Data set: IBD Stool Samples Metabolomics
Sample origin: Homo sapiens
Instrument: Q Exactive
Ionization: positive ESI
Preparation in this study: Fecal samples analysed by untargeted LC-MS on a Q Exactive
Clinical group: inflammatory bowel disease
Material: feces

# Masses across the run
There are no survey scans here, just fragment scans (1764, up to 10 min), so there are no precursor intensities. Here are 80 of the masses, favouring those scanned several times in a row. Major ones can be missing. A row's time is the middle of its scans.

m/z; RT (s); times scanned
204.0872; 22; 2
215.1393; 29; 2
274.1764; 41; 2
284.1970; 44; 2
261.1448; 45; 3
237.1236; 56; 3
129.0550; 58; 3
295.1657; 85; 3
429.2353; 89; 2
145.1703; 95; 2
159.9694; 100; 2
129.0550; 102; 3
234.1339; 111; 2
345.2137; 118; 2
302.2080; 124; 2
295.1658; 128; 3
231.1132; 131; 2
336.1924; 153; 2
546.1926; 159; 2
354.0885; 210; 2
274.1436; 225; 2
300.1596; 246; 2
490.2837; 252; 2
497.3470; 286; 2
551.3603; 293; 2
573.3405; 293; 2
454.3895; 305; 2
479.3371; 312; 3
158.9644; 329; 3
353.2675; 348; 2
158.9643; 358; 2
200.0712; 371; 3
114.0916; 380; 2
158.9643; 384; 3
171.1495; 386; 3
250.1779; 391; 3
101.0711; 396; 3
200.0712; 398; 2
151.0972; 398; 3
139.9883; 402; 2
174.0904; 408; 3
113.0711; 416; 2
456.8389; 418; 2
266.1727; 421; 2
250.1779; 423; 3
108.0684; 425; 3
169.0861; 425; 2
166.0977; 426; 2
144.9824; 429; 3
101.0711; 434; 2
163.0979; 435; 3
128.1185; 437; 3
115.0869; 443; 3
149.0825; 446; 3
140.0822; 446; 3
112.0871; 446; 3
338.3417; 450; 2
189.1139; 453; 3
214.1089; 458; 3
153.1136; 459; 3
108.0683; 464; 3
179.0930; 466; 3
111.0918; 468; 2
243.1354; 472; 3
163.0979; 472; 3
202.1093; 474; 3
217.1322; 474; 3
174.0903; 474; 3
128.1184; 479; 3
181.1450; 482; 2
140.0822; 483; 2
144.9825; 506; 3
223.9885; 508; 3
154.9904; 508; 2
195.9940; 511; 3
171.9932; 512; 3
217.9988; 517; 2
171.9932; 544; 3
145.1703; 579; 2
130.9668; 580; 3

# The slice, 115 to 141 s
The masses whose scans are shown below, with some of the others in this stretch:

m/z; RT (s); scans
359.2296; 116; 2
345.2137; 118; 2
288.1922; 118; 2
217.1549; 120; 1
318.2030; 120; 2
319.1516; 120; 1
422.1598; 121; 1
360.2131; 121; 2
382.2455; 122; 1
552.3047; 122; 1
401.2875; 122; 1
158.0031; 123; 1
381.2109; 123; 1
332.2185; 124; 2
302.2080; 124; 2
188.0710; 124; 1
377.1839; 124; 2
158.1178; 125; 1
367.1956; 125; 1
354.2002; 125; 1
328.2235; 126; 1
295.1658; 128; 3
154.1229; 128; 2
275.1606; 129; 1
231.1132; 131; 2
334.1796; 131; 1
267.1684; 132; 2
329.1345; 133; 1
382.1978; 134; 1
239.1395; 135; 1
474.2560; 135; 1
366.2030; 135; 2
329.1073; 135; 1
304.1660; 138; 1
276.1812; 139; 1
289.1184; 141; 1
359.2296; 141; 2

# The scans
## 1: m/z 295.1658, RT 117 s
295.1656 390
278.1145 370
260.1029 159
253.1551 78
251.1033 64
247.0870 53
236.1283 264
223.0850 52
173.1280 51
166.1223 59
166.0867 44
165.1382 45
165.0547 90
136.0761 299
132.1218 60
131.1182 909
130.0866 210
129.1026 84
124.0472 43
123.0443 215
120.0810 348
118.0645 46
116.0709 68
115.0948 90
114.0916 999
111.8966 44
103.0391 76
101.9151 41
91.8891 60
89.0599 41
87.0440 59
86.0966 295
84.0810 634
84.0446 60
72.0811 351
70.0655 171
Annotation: Ion C15H23N2O4+, likely [M+H]+ of C15H22N2O4; structure open.
Ranked candidates for C15H22N2O4 [M+H]+:
  CC(=O)NCCCCNC(=O)CCc1ccc(O)c(O)c1 (in silico): 14%
  2-(6-aminohexanoylamino)-3-(4-hydroxyphenyl)propanoic acid, NCCCCCC(=O)NC(Cc1ccc(O)cc1)C(=O)O: 4%
  something else: 82%

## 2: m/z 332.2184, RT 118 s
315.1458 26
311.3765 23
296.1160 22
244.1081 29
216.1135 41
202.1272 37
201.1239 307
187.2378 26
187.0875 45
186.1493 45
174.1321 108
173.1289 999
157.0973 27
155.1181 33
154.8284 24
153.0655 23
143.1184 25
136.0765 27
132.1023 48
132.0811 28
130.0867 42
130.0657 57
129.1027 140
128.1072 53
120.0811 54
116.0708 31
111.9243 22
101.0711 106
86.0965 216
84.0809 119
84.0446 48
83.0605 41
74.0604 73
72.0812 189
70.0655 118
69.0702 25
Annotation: Ion C15H30N3O5+, likely [M+H]+ of C15H29N3O5; structure open.
Ranked candidates for C15H29N3O5 [M+H]+:
  Thr-Val-Leu, CC(C)CC(NC(=O)C(NC(=O)C(N)C(C)O)C(C)C)C(=O)O: 20%
  Thr-Val-Ile, CCC(C)C(NC(=O)C(NC(=O)C(N)C(C)O)C(C)C)C(=O)O: 14%
  something else: 66%

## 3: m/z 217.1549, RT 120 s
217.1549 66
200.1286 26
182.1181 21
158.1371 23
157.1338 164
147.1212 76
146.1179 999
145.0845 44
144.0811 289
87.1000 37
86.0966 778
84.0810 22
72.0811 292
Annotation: Fragment formulas: 146.1179 C7H16NO2+, 86.0966 C5H12N+, 72.0811 C4H10N+. Ion C10H21N2O3+, likely [M+H]+ of C10H20N2O3; structure open. Likely class: Carboxylic acids and derivatives.
Ranked candidates for C10H20N2O3 [M+H]+:
  Valylvaline, CC(C)C(N)C(=O)NC(C(=O)O)C(C)C: 17%
  something else: 83%

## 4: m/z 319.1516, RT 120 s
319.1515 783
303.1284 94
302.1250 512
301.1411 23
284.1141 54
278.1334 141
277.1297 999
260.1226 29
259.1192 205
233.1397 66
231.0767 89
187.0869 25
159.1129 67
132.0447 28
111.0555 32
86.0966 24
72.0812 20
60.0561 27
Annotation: Best ion formula, uncertain: C14H19N6O3+.

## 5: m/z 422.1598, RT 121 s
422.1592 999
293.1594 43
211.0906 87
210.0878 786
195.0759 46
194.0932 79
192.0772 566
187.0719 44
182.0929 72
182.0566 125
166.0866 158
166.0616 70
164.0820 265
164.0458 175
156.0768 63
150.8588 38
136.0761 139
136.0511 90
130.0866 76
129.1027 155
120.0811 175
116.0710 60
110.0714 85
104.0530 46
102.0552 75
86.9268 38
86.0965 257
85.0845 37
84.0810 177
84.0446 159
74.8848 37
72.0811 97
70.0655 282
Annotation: [M+H]+ of C19H24ClN5O4; best candidate, uncertain: O=c1n(CCCN2CCN(c3ccc(O)c(Cl)c3)CC2)nc2n1C=CC(O)C2O. This scan alone may not settle the call.
Ranked candidates for C19H24ClN5O4 [M+H]+:
  O=c1n(CCCN2CCN(c3ccc(O)c(Cl)c3)CC2)nc2n1C=CC(O)C2O: 58%
  something else: 42%

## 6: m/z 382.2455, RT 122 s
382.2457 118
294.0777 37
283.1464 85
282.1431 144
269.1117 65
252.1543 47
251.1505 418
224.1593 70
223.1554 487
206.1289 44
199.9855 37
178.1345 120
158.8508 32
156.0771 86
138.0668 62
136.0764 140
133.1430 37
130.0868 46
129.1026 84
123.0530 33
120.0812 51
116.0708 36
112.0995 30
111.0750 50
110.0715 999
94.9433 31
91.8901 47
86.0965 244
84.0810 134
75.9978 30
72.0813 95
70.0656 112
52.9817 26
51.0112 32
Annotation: Tentatively CCC(C)C(NC(=O)C(Cc1cnc[nH]1)NC(=O)C(N)CC(C)C)C(=O)O or a related isomer (C18H31N5O4, [M+H]+). Likely class: Polypeptides.

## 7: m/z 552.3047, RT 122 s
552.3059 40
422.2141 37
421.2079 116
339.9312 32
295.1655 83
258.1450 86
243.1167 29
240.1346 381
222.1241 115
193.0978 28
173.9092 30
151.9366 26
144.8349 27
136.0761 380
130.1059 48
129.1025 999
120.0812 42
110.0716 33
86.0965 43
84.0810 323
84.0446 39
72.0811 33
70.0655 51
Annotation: Ion C26H42N5O8+, likely [M+H]+ of C26H41N5O8; structure open. Likely class: Polypeptides.
Ranked candidates for C26H41N5O8 [M+H]+:
  CCC(C)C(NC(=O)C(Cc1ccc(O)cc1)NC(=O)C(CCCCN)NC(=O)C(N)CCC(=O)O)C(=O)O (in silico): 6%
  CC(C)CC(NC(=O)C(Cc1ccc(O)cc1)NC(=O)C(CCCCN)NC(=O)C(N)CCC(=O)O)C(=O)O (in silico): 5%
  something else: 89%

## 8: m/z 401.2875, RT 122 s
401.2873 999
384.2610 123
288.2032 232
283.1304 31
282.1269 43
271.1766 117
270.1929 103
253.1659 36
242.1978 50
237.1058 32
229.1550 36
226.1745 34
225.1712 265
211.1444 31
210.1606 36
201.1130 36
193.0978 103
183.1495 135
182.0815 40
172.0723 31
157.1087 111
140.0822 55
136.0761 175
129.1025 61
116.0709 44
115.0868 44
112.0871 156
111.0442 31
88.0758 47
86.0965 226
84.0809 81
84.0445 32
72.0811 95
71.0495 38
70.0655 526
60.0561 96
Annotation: Fragment formulas: 288.2032 C12H26N5O3+, 225.1712 C11H21N4O+, 136.0761 C8H10NO+, 112.0871 C5H10N3+, 86.0965 C5H12N+, 70.0655 C4H8N+. Ion C18H37N6O4+, likely [M+H]+ of C18H36N6O4; structure open. Likely class: Polypeptides.
Ranked candidates for C18H36N6O4 [M+H]+:
  Arg-Ile-Ile, CCC(C)C(NC(=O)C(NC(=O)C(N)CCCN=C(N)N)C(C)CC)C(=O)O: 8%
  Arg-Ile-Leu, CCC(C)C(NC(=O)C(N)CCCN=C(N)N)C(=O)NC(CC(C)C)C(=O)O: 4%
  Arg-Leu-Ile, CCC(C)C(NC(=O)C(CC(C)C)NC(=O)C(N)CCCN=C(N)N)C(=O)O: 4%
  something else: 84%

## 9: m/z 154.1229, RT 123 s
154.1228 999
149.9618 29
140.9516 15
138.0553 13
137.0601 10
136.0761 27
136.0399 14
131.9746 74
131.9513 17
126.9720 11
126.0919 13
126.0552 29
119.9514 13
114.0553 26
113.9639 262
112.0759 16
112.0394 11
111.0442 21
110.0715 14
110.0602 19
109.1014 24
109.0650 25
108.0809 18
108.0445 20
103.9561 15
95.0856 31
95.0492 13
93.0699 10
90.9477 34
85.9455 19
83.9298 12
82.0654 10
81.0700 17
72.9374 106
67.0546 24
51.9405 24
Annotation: Best ion formula, uncertain: C9H16NO+. This scan alone may not settle the call.

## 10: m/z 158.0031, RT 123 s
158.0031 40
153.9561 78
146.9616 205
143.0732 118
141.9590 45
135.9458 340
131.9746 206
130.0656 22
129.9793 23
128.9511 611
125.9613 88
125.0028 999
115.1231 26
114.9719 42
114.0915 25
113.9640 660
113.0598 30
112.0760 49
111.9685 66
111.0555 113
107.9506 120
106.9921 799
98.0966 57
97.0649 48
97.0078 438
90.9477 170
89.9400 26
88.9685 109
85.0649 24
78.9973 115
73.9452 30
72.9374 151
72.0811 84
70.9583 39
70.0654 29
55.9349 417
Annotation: Reads as iron adduct ion (FeC5H10O2+). This scan alone may not settle the call.

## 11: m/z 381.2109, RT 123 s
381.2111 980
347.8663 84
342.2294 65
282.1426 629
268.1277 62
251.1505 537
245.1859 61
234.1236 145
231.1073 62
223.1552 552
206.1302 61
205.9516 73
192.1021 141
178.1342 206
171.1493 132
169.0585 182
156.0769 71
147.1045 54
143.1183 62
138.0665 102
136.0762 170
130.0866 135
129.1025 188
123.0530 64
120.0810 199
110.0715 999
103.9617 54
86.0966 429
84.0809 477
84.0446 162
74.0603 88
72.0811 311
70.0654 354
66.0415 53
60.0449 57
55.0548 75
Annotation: Ion C16H30N4NaO5+, likely [M+Na]+ of C16H30N4O5; structure open. This scan alone may not settle the call.
Ranked candidates for C16H30N4O5 [M+Na]+:
  Ile-Gln-Val, CCC(C)C(N)C(=O)NC(CCC(N)=O)C(=O)NC(C(=O)O)C(C)C: 11%
  something else: 89%

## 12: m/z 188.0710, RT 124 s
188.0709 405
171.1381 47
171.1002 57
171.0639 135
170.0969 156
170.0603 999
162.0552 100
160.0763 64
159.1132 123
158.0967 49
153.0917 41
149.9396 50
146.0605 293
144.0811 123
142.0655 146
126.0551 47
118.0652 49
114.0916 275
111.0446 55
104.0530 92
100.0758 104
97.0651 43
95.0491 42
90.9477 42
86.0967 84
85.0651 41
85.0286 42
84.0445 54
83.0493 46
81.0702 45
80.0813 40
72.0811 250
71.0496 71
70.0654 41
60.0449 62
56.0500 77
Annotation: Fragment formulas: 170.0603 C11H8NO+, 146.0605 C9H8NO+, 144.0811 C10H10N+, 142.0655 C10H8N+. The ion is C11H10NO2+. Possibly formed in the source.

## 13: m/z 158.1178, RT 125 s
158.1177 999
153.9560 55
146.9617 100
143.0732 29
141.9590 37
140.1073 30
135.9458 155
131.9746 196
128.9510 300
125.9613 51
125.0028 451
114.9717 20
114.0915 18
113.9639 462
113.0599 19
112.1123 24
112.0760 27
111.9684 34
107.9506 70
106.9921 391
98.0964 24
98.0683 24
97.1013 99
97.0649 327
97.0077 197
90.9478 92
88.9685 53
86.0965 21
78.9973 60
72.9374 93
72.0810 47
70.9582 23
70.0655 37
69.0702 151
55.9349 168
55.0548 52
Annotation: Ion C8H16NO2+, likely [M+H]+ of C8H15NO2; structure open. Some main peaks are unassigned, so the spectrum may be mixed.

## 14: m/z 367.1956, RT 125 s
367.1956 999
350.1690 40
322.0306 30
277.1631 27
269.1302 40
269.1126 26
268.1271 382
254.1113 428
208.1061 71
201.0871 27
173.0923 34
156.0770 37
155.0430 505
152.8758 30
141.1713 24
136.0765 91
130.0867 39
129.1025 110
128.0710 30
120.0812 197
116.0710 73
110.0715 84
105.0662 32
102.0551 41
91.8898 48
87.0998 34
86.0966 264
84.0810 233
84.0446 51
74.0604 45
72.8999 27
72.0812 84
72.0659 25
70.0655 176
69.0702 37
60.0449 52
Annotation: Peaks explained: 268.1271 C10H19N3NaO4+, 254.1113 C9H17N3NaO4+, 155.0430 C4H8N2NaO3+, 86.0966 C5H12N+. Ion C15H28N4NaO5+, likely [M+Na]+ of C15H28N4O5; structure open.

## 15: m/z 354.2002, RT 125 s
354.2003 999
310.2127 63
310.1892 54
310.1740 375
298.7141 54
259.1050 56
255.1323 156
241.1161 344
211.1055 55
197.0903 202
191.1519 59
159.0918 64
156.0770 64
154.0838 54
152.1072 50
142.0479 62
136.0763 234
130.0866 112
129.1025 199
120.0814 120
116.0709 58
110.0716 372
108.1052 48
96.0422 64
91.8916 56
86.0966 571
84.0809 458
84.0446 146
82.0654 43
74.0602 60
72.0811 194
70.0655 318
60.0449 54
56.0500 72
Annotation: Comes out with scan 2, and together they fit one molecule, C15H29N3O5, as [M+H]+ there and [M+Na]+ here. That would make the ion C15H29N3NaO5+.

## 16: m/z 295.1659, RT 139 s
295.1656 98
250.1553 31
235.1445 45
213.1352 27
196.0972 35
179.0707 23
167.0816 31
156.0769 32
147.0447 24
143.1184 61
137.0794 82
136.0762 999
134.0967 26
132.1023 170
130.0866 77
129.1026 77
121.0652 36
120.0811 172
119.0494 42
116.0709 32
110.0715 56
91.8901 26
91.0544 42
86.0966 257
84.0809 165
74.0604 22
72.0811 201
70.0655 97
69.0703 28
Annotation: H-Leu-Tyr-OH, CC(C)CC(N)C(=O)NC(Cc1ccc(O)cc1)C(=O)O or a close isomer (C15H22N2O4, [M+H]+). Likely class: Carboxylic acids and derivatives. This scan alone may not settle the call.
Ranked candidates for C15H22N2O4 [M+H]+:
  H-Leu-Tyr-OH, CC(C)CC(N)C(=O)NC(Cc1ccc(O)cc1)C(=O)O: 42%
  Ile-Tyr, CCC(C)C(N)C(=O)NC(Cc1ccc(O)cc1)C(=O)O: 7%
  something else: 51%

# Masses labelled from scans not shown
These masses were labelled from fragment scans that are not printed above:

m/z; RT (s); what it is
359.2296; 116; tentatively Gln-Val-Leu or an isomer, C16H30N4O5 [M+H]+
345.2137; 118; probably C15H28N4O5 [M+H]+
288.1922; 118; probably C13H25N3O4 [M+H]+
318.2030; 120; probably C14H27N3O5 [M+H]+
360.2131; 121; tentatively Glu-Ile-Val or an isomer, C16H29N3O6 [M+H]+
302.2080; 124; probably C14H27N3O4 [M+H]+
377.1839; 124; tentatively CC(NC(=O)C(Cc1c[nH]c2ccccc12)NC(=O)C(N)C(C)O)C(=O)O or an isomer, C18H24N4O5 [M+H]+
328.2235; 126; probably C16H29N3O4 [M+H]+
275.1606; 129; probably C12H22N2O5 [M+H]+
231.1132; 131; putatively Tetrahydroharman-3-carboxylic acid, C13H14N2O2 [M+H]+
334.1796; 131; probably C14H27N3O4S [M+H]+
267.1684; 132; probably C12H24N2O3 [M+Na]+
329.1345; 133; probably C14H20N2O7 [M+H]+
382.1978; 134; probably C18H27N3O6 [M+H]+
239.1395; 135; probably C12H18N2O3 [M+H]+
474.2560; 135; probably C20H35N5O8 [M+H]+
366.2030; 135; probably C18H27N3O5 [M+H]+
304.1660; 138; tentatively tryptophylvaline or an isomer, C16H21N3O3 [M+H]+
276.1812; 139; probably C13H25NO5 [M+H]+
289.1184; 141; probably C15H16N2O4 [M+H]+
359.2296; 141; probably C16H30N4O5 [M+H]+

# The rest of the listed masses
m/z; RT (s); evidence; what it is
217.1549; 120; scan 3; probably C10H20N2O3 [M+H]+
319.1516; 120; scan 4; tentatively C14H19N6O3+
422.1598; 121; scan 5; tentatively O=c1n(CCCN2CCN(c3ccc(O)c(Cl)c3)CC2)nc2n1C=CC(O)C2O, C19H24ClN5O4 [M+H]+
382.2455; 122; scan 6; tentatively CCC(C)C(NC(=O)C(Cc1cnc[nH]1)NC(=O)C(N)CC(C)C)C(=O)O or an isomer, C18H31N5O4 [M+H]+
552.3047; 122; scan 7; probably C26H41N5O8 [M+H]+
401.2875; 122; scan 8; probably C18H36N6O4 [M+H]+
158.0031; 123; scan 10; probably an iron adduct ion
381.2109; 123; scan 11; probably C16H30N4O5 [M+Na]+
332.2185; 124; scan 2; probably C15H29N3O5 [M+H]+
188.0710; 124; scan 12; C11H10NO2+
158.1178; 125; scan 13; probably C8H15NO2 [M+H]+ (the spectrum may be mixed)
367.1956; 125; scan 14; probably C15H28N4O5 [M+Na]+
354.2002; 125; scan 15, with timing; probably [M+Na]+ of the molecule that gives 332.2185 (C15H29N3O5)
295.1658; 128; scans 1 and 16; likely H-Leu-Tyr-OH or an isomer, C15H22N2O4 [M+H]+
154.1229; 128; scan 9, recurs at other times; tentatively C9H16NO+ (perhaps background, or a peak's tail)
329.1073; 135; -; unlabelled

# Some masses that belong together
- At 124 s, 2 masses probably come from one molecule, C15H29N3O5: 332.2185 [M+H]+ and 354.2002 [M+Na]+.